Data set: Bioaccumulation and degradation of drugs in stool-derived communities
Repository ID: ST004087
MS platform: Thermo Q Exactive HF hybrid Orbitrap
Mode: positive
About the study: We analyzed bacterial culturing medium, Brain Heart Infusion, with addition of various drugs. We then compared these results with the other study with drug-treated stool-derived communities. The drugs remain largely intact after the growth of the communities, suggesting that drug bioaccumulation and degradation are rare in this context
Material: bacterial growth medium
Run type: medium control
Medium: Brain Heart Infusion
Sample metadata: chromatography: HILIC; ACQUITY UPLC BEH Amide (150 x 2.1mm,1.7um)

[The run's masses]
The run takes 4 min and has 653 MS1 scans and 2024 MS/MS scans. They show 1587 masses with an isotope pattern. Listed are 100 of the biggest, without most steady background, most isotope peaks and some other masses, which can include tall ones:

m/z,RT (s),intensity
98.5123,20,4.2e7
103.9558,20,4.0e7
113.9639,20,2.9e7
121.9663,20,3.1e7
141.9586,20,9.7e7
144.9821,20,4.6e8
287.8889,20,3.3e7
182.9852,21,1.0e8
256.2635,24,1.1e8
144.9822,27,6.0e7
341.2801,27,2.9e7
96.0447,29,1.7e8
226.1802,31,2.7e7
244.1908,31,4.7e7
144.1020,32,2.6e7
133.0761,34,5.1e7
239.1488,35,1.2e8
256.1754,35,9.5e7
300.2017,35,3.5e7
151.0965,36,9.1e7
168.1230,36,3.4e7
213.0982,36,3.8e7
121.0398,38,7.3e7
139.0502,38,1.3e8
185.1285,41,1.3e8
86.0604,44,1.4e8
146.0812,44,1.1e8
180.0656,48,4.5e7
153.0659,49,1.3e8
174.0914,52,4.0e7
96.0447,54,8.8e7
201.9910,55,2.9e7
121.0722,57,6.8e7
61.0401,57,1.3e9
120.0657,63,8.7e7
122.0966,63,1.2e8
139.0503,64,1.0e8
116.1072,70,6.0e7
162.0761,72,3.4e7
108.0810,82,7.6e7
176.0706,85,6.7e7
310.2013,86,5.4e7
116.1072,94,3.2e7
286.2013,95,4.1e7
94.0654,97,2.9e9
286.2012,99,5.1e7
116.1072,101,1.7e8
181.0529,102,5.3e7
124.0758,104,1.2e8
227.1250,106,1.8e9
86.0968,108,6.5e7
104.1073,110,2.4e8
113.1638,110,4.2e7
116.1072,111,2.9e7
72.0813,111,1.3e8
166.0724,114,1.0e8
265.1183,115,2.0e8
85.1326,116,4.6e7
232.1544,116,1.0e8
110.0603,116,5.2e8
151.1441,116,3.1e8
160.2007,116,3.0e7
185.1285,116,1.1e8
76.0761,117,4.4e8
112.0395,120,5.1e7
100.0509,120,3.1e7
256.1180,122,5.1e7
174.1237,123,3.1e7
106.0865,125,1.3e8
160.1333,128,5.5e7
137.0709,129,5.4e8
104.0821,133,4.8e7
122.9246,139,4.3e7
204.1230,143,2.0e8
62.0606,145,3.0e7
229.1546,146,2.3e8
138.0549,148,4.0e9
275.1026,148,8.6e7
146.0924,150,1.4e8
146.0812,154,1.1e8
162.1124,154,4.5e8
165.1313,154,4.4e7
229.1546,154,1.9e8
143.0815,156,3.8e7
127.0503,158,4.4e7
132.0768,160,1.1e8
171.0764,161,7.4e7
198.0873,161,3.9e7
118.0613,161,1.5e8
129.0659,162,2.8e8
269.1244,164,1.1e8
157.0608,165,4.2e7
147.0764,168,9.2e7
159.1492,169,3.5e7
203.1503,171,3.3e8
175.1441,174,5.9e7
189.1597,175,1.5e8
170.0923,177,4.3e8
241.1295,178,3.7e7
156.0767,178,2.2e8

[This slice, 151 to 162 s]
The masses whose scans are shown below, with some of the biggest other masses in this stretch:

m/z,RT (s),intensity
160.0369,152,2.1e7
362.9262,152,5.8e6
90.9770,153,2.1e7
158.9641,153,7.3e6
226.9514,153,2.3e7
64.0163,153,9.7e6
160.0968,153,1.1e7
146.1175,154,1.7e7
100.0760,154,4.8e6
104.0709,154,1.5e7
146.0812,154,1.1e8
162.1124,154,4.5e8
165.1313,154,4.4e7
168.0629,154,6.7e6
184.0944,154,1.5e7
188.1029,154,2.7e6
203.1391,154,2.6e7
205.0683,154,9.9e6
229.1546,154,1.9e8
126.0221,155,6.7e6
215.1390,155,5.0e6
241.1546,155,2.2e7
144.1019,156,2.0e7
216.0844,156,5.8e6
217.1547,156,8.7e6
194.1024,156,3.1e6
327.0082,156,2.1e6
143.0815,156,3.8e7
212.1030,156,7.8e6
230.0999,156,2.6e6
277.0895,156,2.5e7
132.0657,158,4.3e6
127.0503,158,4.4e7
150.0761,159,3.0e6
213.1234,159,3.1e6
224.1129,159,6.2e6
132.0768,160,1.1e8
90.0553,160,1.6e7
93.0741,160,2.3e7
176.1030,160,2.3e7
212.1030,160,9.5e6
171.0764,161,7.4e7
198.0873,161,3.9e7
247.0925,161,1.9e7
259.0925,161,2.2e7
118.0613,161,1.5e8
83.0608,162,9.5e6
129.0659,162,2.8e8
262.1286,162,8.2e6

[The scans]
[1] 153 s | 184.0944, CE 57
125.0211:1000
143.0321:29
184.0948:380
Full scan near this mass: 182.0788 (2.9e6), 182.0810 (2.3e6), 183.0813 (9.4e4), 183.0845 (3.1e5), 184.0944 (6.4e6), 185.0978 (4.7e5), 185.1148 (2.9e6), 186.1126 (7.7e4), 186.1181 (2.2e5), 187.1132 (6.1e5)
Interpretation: [M+Na]+ of C7H15NO3; a weak lead is Carnitine, C[N+](C)(C)CC(O)CC(=O)O or something close to it. Confidence 0.51.
Possible structures for C7H16NO3 [M+Na]+ (probability):
- Carnitine, C[N+](C)(C)CC(O)CC(=O)O, p=30%
- none of these, p=70%
Peak assignments:
- m/z 125.0211 C4H6NaO3+ (C3H9N lost)
- m/z 184.0948 C7H15NNaO3+ (precursor)

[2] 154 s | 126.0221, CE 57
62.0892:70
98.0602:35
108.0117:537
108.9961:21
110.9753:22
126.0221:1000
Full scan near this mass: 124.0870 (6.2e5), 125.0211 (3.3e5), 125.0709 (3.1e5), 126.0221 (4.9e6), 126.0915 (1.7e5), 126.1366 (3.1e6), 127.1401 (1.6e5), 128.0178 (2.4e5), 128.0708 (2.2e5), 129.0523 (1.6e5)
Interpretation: Ion formula C2H8NO3S+; adduct and structure open. Confidence 1.00.
Possible structures for C2H7NO3S [M+H]+ (probability):
- Taurine, NCCS(=O)(=O)O, p=18%
- none of these, p=82%
Peak assignments:
- m/z 108.0117 C2H6NO2S+ (H2O lost)
- m/z 126.0221 C2H8NO3S+ (precursor)

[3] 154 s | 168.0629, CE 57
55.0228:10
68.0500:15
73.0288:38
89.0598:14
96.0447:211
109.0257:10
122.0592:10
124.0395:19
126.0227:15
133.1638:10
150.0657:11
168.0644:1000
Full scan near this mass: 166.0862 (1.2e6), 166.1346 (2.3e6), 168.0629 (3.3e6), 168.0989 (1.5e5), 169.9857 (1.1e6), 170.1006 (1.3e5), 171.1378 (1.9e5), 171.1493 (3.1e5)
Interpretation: Ion formula probably C6H11NNaO3+. Another ion of the same compound would help confirm this. Confidence 0.87.
Peak assignments:
- m/z 68.0500 C4H6N+ (C2H5NaO3 lost)
- m/z 73.0288 C3H5O2+ (C3H6NNaO lost)
- m/z 89.0598 C4H9O2+ (C2H2NNaO lost)
- m/z 96.0447 C5H6NO+
- m/z 109.0257 C4H6NaO2+ (C2H5NO lost)
- m/z 168.0644 C6H11NNaO3+ (precursor)

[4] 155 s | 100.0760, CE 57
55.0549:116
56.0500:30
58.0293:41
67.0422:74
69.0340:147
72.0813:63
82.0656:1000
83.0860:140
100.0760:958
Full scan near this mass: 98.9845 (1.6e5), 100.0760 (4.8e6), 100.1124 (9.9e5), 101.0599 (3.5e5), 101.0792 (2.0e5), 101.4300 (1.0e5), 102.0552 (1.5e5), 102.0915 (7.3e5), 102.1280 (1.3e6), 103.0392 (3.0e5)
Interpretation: Likely formula C5H9NO ([M+H]+, ion C5H10NO+). Confidence 0.97.
Peak assignments:
- m/z 55.0549 C4H7+ (CH3NO lost)
- m/z 58.0293 C2H4NO+ (C3H6 lost)
- m/z 69.0340 C4H5O+ (CH5N lost)
- m/z 72.0813 C4H10N+ (CO lost)
- m/z 82.0656 C5H8N+ (H2O lost)
- m/z 100.0760 C5H10NO+ (precursor)

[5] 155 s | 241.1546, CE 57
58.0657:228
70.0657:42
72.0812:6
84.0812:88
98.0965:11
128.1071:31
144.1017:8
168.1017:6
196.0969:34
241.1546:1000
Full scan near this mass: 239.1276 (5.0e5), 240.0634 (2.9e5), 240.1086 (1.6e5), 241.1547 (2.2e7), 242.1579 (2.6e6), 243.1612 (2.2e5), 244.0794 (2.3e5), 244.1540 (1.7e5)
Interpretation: Ion formula C12H21N2O3+; adduct and structure open. Confidence 1.00. Likely class: Carboxylic acids and derivatives.
Peak assignments:
- m/z 58.0657 C3H8N+ (C9H13NO3 lost)
- m/z 70.0657 C4H8N+ (C8H13NO3 lost)
- m/z 84.0812 C5H10N+ (C7H11NO3 lost)
- m/z 98.0965 C6H12N+ (C6H9NO3 lost)
- m/z 128.1071 C7H14NO+ (C5H7NO2 lost)
- m/z 196.0969 C10H14NO3+ (C2H7N lost)
- m/z 241.1546 C12H21N2O3+ (precursor)

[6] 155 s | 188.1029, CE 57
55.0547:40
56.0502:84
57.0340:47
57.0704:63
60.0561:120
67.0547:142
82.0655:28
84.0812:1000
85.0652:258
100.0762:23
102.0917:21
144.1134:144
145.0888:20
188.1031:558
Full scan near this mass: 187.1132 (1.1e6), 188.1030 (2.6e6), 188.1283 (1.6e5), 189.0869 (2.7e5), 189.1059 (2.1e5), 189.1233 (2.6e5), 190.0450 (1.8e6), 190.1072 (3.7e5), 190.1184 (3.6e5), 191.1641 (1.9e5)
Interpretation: Likely formula C7H13N3O3 ([M+H]+, ion C7H14N3O3+). Confidence 0.86.
Possible structures for C7H13N3O3 [M+H]+ (probability):
- 6-(diaminomethylideneamino)-2-oxohexanoic acid, NC(N)=NCCCCC(=O)C(=O)O, p=37%
- 5-guanidino-3-methyl-2-oxopentanoic acid, CC(CCNC(=N)N)C(=O)C(=O)O, p=10%
- none of these, p=53%
Peak assignments:
- m/z 56.0502 C3H6N+ (C4H8N2O3 lost)
- m/z 57.0340 C3H5O+ (C4H9N3O2 lost)
- m/z 57.0704 C4H9+ (C3H5N3O3 lost)
- m/z 67.0547 C5H7+ (C2H7N3O3 lost)
- m/z 84.0812 C5H10N+ (C2H4N2O3 lost)
- m/z 85.0652 C5H9O+ (C2H5N3O2 lost)
- m/z 144.1134 C6H14N3O+ (CO2 lost)
- m/z 188.1031 C7H14N3O3+ (precursor)

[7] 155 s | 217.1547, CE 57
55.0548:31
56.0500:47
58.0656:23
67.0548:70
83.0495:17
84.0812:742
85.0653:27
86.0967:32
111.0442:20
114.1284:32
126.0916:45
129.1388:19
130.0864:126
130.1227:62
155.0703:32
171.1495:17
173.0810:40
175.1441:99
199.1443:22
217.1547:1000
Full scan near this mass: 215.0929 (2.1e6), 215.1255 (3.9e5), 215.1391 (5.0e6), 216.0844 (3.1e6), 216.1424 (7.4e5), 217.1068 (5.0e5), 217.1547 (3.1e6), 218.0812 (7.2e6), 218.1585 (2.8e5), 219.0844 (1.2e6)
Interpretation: [M+H]+ of C10H20N2O3; best candidate, uncertain: N2-acetyl,N6,N6-dimethyllysine, CC(=O)NC(CCCCN(C)C)C(=O)O. Confidence 0.69.
Possible structures for C10H20N2O3 [M+H]+ (probability):
- N2-acetyl,N6,N6-dimethyllysine, CC(=O)NC(CCCCN(C)C)C(=O)O, p=69%
- none of these, p=31%
Peak assignments:
- m/z 55.0548 C4H7+ (C6H14N2O3 lost)
- m/z 56.0500 C3H6N+ (C7H15NO3 lost)
- m/z 67.0548 C5H7+ (C5H14N2O3 lost)
- m/z 84.0812 C5H10N+ (C5H11NO3 lost)
- m/z 86.0967 C5H12N+ (C5H9NO3 lost)
- m/z 114.1284 C7H16N+ (C3H5NO3 lost)
- m/z 126.0916 C7H12NO+ (C3H9NO2 lost)
- m/z 130.0864 C6H12NO2+ (C4H9NO lost)
- m/z 130.1227 C7H16NO+ (C3H5NO2 lost)
- m/z 175.1441 C8H19N2O2+ (C2H2O lost)
- m/z 217.1547 C10H21N2O3+ (precursor)

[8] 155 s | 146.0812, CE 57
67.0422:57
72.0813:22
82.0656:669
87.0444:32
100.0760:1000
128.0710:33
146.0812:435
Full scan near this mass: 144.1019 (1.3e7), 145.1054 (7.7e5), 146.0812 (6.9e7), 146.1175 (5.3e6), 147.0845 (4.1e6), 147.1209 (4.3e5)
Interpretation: Ion formula C6H12NO3+; adduct and structure open. Confidence 1.00. Likely class: Carboxylic acids and derivatives.
Peak assignments:
- m/z 82.0656 C5H8N+ (CH2O2 + H2O lost)
- m/z 100.0760 C5H10NO+ (CH2O2 lost)
- m/z 146.0812 C6H12NO3+ (precursor)

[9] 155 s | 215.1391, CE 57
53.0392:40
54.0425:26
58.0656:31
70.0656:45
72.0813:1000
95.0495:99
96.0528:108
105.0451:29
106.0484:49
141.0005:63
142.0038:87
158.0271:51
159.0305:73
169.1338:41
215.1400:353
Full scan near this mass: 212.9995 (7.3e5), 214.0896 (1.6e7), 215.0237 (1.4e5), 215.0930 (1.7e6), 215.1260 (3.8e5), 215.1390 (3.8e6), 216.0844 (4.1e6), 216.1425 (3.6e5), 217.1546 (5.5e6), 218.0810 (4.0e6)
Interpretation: Likely formula C10H18N2O3 ([M+H]+, ion C10H19N2O3+). Confidence 0.95.
Possible structures for C10H18N2O3 [M+H]+ (probability):
- CC(C(=O)N1CCCC1C(=O)O)N(C)C, p=27%
- Valylproline, CC(C)C(N)C(=O)N1CCCC1C(=O)O, p=4%
- none of these, p=69%
Peak assignments:
- m/z 53.0392 C4H5+ (C6H14N2O3 lost)
- m/z 70.0656 C4H8N+ (C6H11NO3 lost)
- m/z 72.0813 C4H10N+ (C6H9NO3 lost)
- m/z 95.0495 C6H7O+ (C4H12N2O2 lost)
- m/z 169.1338 C9H17N2O+ (CH2O2 lost)
- m/z 215.1400 C10H19N2O3+ (precursor)

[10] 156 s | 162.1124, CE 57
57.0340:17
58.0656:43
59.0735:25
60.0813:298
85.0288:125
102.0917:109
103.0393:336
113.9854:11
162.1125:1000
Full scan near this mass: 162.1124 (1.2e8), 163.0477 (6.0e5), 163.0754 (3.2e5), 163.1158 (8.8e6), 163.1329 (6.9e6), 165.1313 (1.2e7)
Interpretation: Elutes with scan 1, and the two masses fit one molecule, C7H15NO3, as [M+Na]+ there and [M+H]+ here. That would make the ion C7H16NO3+.
Peak assignments:
- m/z 57.0340 C3H5O+ (C4H11NO2 lost)
- m/z 58.0656 C3H8N+ (C4H8O3 lost)
- m/z 60.0813 C3H10N+ (C4H6O3 lost)
- m/z 85.0288 C4H5O2+
- m/z 102.0917 C5H12NO+ (C2H4O2 lost)
- m/z 103.0393 C4H7O3+ (C3H9N lost)
- m/z 162.1125 C7H16NO3+ (precursor)

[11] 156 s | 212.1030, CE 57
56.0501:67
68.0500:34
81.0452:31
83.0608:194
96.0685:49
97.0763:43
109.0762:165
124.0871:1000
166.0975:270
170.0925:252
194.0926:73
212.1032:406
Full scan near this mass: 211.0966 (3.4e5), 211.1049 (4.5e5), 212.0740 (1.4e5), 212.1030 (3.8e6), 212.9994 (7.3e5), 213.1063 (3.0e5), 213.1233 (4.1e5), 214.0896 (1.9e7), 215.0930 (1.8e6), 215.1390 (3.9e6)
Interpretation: [M+H]+ of C9H13N3O3; best candidate, uncertain: N-Acetyl-1-methyl-histidine, CC(=O)NC(Cc1cn(C)cn1)C(=O)O. Confidence 0.54.
Possible structures for C9H13N3O3 [M+H]+ (probability):
- N-Acetyl-1-methyl-histidine, CC(=O)NC(Cc1cn(C)cn1)C(=O)O, p=54%
- N-Acetyl-3-methylhistidine, CC(=O)NC(Cc1cncn1C)C(=O)O, p=5%
- none of these, p=41%
Peak assignments:
- m/z 56.0501 C3H6N+ (C6H8N2O3 lost)
- m/z 83.0608 C4H7N2+ (C5H7NO3 lost)
- m/z 97.0763 C5H9N2+ (C4H5NO3 lost)
- m/z 109.0762 C6H9N2+ (C3H5NO3 lost)
- m/z 124.0871 C6H10N3+ (C3H4O3 lost)
- m/z 166.0975 C8H12N3O+ (CH2O2 lost)
- m/z 170.0925 C7H12N3O2+ (C2H2O lost)
- m/z 194.0926 C9H12N3O2+ (H2O lost)
- m/z 212.1032 C9H14N3O3+ (precursor)

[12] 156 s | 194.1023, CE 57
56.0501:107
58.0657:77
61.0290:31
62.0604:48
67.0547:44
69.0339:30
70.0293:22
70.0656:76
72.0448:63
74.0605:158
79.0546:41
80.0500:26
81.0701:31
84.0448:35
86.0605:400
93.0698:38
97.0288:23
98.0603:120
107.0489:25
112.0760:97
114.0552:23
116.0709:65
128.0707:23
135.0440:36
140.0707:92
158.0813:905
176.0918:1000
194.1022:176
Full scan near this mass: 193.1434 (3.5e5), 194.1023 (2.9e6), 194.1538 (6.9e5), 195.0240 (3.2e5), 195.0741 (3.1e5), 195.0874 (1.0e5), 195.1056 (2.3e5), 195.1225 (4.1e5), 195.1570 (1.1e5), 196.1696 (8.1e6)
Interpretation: Likely formula C7H15NO5 ([M+H]+, ion C7H16NO5+). Confidence 0.97.
Possible structures for C7H15NO5 [M+H]+ (probability):
- 5-(ethylamino)oxane-2,3,4,6-tetrol, CCNC1C(O)OC(O)C(O)C1O, p=5%
- 2-(ethylaminooxy)-3,4,5-trihydroxypentanal, CCNOC(C=O)C(O)C(O)CO, p=4%
- N-Methylglucosamine, CNC(C=O)C(O)C(O)C(O)CO, p=3%
- none of these, p=88%
Peak assignments:
- m/z 56.0501 C3H6N+ (C4H10O5 lost)
- m/z 58.0657 C3H8N+ (C4H8O5 lost)
- m/z 62.0604 C2H8NO+ (C5H8O4 lost)
- m/z 67.0547 C5H7+
- m/z 70.0656 C4H8N+ (C3H8O5 lost)
- m/z 72.0448 C3H6NO+ (C4H10O4 lost)
- m/z 74.0605 C3H8NO+ (C4H8O4 lost)
- m/z 79.0546 C6H7+
- m/z 86.0605 C4H8NO+ (C3H8O4 lost)
- m/z 98.0603 C5H8NO+
- m/z 112.0760 C6H10NO+
- m/z 116.0709 C5H10NO2+ (C2H6O3 lost)
- m/z 140.0707 C7H10NO2+ (3 H2O lost)
- m/z 158.0813 C7H12NO3+ (2 H2O lost)
- m/z 176.0918 C7H14NO4+ (H2O lost)
- m/z 194.1022 C7H16NO5+ (precursor)

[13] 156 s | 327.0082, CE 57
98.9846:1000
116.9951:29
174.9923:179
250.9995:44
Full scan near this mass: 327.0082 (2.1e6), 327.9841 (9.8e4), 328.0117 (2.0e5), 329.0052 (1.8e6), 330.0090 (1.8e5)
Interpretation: Ion formula probably C9H19Cl3O4P+.

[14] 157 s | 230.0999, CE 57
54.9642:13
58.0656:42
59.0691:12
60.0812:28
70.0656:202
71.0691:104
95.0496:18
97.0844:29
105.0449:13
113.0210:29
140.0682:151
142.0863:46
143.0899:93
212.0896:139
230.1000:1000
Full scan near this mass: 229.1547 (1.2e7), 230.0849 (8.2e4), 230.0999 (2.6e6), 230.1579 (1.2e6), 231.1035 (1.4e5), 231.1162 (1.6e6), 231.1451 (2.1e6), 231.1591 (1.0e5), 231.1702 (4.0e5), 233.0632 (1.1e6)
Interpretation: Ion formula C8H17NNaO5+; adduct and structure open. Another ion of the same compound would help confirm this. Confidence 0.98.
Peak assignments:
- m/z 58.0656 C3H8N+ (C5H9NaO5 lost)
- m/z 60.0812 C3H10N+ (C5H7NaO5 lost)
- m/z 70.0656 C4H8N+ (C4H9NaO5 lost)
- m/z 95.0496 C6H7O+
- m/z 113.0210 C3H6NaO3+ (C5H11NO2 lost)
- m/z 140.0682 C5H11NNaO2+ (C3H6O3 lost)
- m/z 142.0863 C7H12NO2+
- m/z 212.0896 C8H15NNaO4+ (H2O lost)
- m/z 230.1000 C8H17NNaO5+ (precursor)

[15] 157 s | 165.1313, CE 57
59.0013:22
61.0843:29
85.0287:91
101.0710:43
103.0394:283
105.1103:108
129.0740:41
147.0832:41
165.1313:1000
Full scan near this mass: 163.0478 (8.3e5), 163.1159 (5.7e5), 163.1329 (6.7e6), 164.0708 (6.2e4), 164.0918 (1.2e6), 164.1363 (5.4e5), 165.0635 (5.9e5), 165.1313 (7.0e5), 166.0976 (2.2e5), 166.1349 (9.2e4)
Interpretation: Losses from the precursor: C2H4O2 to 105.1103. Formula: undetermined. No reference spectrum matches.

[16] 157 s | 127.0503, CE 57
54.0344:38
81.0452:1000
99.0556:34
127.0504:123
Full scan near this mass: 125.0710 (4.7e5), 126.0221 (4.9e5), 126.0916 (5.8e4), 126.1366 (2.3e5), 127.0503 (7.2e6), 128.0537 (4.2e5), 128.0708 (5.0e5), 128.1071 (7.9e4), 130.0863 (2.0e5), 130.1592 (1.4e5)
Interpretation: [M+H]+ of C5H6N2O2; best candidate, uncertain: 4-imidazoleacetic acid, O=C(O)Cc1cnc[nH]1. Confidence 0.56.
Possible structures for C5H6N2O2 [M+H]+ (probability):
- 4-imidazoleacetic acid, O=C(O)Cc1cnc[nH]1, p=56%
- 4,5-dihydropyrimidine-4-carboxylic acid, O=C(O)C1CC=NC=N1, p=12%
- none of these, p=32%
Peak assignments:
- m/z 81.0452 C4H5N2+ (CH2O2 lost)
- m/z 127.0504 C5H7N2O2+ (precursor)

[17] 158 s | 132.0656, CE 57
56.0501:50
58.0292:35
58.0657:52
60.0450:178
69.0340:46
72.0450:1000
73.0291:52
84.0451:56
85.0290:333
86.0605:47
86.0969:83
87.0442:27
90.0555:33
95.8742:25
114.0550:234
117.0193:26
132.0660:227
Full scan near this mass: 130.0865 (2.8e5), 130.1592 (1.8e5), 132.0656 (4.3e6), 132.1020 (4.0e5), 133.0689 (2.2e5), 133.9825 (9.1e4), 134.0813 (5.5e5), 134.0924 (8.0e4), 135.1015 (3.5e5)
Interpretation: Ion formula C5H10NO3+; adduct and structure open. Confidence 1.00.
Peak assignments:
- m/z 56.0501 C3H6N+ (C2H4O3 lost)
- m/z 58.0657 C3H8N+ (C2H2O3 lost)
- m/z 60.0450 C2H6NO+ (C3H4O2 lost)
- m/z 69.0340 C4H5O+ (CH5NO2 lost)
- m/z 72.0450 C3H6NO+ (C2H4O2 lost)
- m/z 73.0291 C3H5O2+ (C2H5NO lost)
- m/z 84.0451 C4H6NO+ (CH4O2 lost)
- m/z 85.0290 C4H5O2+ (CH5NO lost)
- m/z 86.0605 C4H8NO+ (CH2O2 lost)
- m/z 114.0550 C5H8NO2+ (H2O lost)
- m/z 132.0660 C5H10NO3+ (precursor)

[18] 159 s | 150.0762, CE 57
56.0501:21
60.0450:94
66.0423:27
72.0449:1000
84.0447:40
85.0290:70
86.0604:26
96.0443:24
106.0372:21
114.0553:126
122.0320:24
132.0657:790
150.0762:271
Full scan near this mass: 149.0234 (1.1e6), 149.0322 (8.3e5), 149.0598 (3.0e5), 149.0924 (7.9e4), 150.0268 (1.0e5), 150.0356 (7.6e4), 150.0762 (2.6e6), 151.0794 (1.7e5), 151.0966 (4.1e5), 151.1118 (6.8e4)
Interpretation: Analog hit: Glucosamine | NC1C(O)OC(CO)C(O)C1O | [M+H]+ | delta -30.0106 | -CH2O. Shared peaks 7, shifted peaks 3. Formula C5H11NO4, [M+H]+. Treat the relationship as a lead only.
Peak assignments:
- m/z 56.0501 C3H6N+ (C2H6O4 lost)
- m/z 60.0450 C2H6NO+ (C3H6O3 lost)
- m/z 72.0449 C3H6NO+ (C2H6O3 lost)
- m/z 84.0447 C4H6NO+
- m/z 85.0290 C4H5O2+
- m/z 86.0604 C4H8NO+ (CH2O2 + H2O lost)
- m/z 96.0443 C5H6NO+ (3 H2O lost)
- m/z 114.0553 C5H8NO2+ (2 H2O lost)
- m/z 132.0657 C5H10NO3+ (H2O lost)
- m/z 150.0762 C5H12NO4+ (precursor)

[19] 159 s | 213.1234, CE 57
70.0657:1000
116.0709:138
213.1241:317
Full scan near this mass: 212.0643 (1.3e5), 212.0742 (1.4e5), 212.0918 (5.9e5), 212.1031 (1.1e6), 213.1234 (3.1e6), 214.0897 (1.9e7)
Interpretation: [M+H]+ of C10H16N2O3; a weak lead is Pro-Pro, O=C(O)C1CCCN1C(=O)C1CCCN1 or something close to it. Confidence 0.61. Likely class: Carboxylic acids and derivatives.
Peak assignments:
- m/z 70.0657 C4H8N+ (C6H9NO3 lost)
- m/z 116.0709 C5H10NO2+ (C5H7NO lost)
- m/z 213.1241 C10H17N2O3+ (precursor)

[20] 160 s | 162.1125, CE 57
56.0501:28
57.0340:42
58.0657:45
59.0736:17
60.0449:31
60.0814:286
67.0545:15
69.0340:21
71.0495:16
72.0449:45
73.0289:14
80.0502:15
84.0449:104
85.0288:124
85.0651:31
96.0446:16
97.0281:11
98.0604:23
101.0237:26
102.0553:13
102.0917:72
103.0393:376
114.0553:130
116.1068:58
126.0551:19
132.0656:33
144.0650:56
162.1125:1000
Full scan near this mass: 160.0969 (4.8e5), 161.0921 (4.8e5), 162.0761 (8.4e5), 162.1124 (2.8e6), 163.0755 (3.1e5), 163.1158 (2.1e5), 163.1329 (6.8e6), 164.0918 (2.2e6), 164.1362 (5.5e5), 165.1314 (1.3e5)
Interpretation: Elutes with scan 1, and the two masses fit one molecule, C7H15NO3, as [M+Na]+ there and [M+H]+ here. The ion is then C7H16NO3+.
Peak assignments:
- m/z 56.0501 C3H6N+ (C4H10O3 lost)
- m/z 57.0340 C3H5O+ (C4H11NO2 lost)
- m/z 58.0657 C3H8N+ (C4H8O3 lost)
- m/z 60.0449 C2H6NO+ (C5H10O2 lost)
- m/z 60.0814 C3H10N+ (C4H6O3 lost)
- m/z 67.0545 C5H7+
- m/z 69.0340 C4H5O+
- m/z 71.0495 C4H7O+ (C3H9NO2 lost)
- m/z 72.0449 C3H6NO+ (C4H10O2 lost)
- m/z 84.0449 C4H6NO+
- m/z 85.0288 C4H5O2+
- m/z 85.0651 C5H9O+ (C2H7NO2 lost)
- m/z 96.0446 C5H6NO+
- m/z 98.0604 C5H8NO+
- m/z 102.0917 C5H12NO+ (C2H4O2 lost)
- m/z 103.0393 C4H7O3+ (C3H9N lost)
- m/z 114.0553 C5H8NO2+
- m/z 116.1068 C6H14NO+ (CH2O2 lost)
- m/z 132.0656 C5H10NO3+ (C2H6 lost)
- m/z 162.1125 C7H16NO3+ (precursor)

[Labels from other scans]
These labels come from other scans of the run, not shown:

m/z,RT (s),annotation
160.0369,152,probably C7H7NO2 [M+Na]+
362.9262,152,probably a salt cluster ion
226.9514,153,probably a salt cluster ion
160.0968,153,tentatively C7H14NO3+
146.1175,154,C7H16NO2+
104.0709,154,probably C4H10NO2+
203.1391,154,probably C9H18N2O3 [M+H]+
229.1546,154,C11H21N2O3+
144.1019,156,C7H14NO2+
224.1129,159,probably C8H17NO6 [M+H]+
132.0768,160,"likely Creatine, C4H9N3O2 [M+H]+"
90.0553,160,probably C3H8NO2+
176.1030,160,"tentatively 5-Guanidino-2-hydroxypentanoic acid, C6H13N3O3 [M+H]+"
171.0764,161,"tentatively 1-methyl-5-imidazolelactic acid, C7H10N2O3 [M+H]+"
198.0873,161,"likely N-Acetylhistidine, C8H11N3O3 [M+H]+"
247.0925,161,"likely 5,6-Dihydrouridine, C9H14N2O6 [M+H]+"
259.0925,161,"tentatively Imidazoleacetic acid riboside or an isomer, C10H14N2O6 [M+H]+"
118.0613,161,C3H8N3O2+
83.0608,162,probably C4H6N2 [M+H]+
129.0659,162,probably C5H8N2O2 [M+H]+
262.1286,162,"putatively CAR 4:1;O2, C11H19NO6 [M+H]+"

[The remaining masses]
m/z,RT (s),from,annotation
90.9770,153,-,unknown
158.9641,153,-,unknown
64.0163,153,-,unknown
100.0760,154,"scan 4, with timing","C5H10NO+, probably an in-source fragment of the molecule that gives 146.0812 (C6H12NO3+)"
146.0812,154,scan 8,C6H12NO3+
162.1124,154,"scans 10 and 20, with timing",probably [M+H]+ of the molecule that gives 184.0944 (tentatively Carnitine or an isomer)
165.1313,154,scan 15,unknown
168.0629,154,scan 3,tentatively C6H11NNaO3+
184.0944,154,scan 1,"tentatively Carnitine or an isomer, C7H15NO3 [M+Na]+"
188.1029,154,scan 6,probably C7H13N3O3 [M+H]+
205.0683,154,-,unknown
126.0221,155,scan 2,C2H8NO3S+
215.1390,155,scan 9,probably C10H18N2O3 [M+H]+
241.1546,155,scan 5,C12H21N2O3+
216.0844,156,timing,probably [M+Na]+ of the molecule that gives 194.1024 (C7H15NO5)
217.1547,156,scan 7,"tentatively N2-acetyl,N6,N6-dimethyllysine, C10H20N2O3 [M+H]+"
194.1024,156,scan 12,probably C7H15NO5 [M+H]+
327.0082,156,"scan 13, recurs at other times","tentatively C9H19Cl3O4P+ (perhaps background, or a peak's tail)"
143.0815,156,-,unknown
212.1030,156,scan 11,"tentatively N-Acetyl-1-methyl-histidine, C9H13N3O3 [M+H]+"
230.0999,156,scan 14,probably C8H17NNaO5+
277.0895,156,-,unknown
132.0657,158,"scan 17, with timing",probably [M+H-H2O]+ of the molecule that gives 150.0761 (C5H11NO4)
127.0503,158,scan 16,"tentatively 4-imidazoleacetic acid, C5H6N2O2 [M+H]+"
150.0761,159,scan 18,probably C5H11NO4 [M+H]+
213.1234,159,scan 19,"tentatively Pro-Pro or an isomer, C10H16N2O3 [M+H]+"
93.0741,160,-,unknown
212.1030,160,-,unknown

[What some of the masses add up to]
- At 154 s, 2 masses probably come from one molecule, tentatively Carnitine or an isomer (C7H15NO3): 184.0944 [M+Na]+ and 162.1124 [M+H]+.
- At 156 s, 2 masses probably come from one molecule, C7H15NO5: 194.1024 [M+H]+ and 216.0844 [M+Na]+.
- At 159 s, 2 masses probably come from one molecule, C5H11NO4: 150.0761 [M+H]+ and 132.0657 [M+H-H2O]+.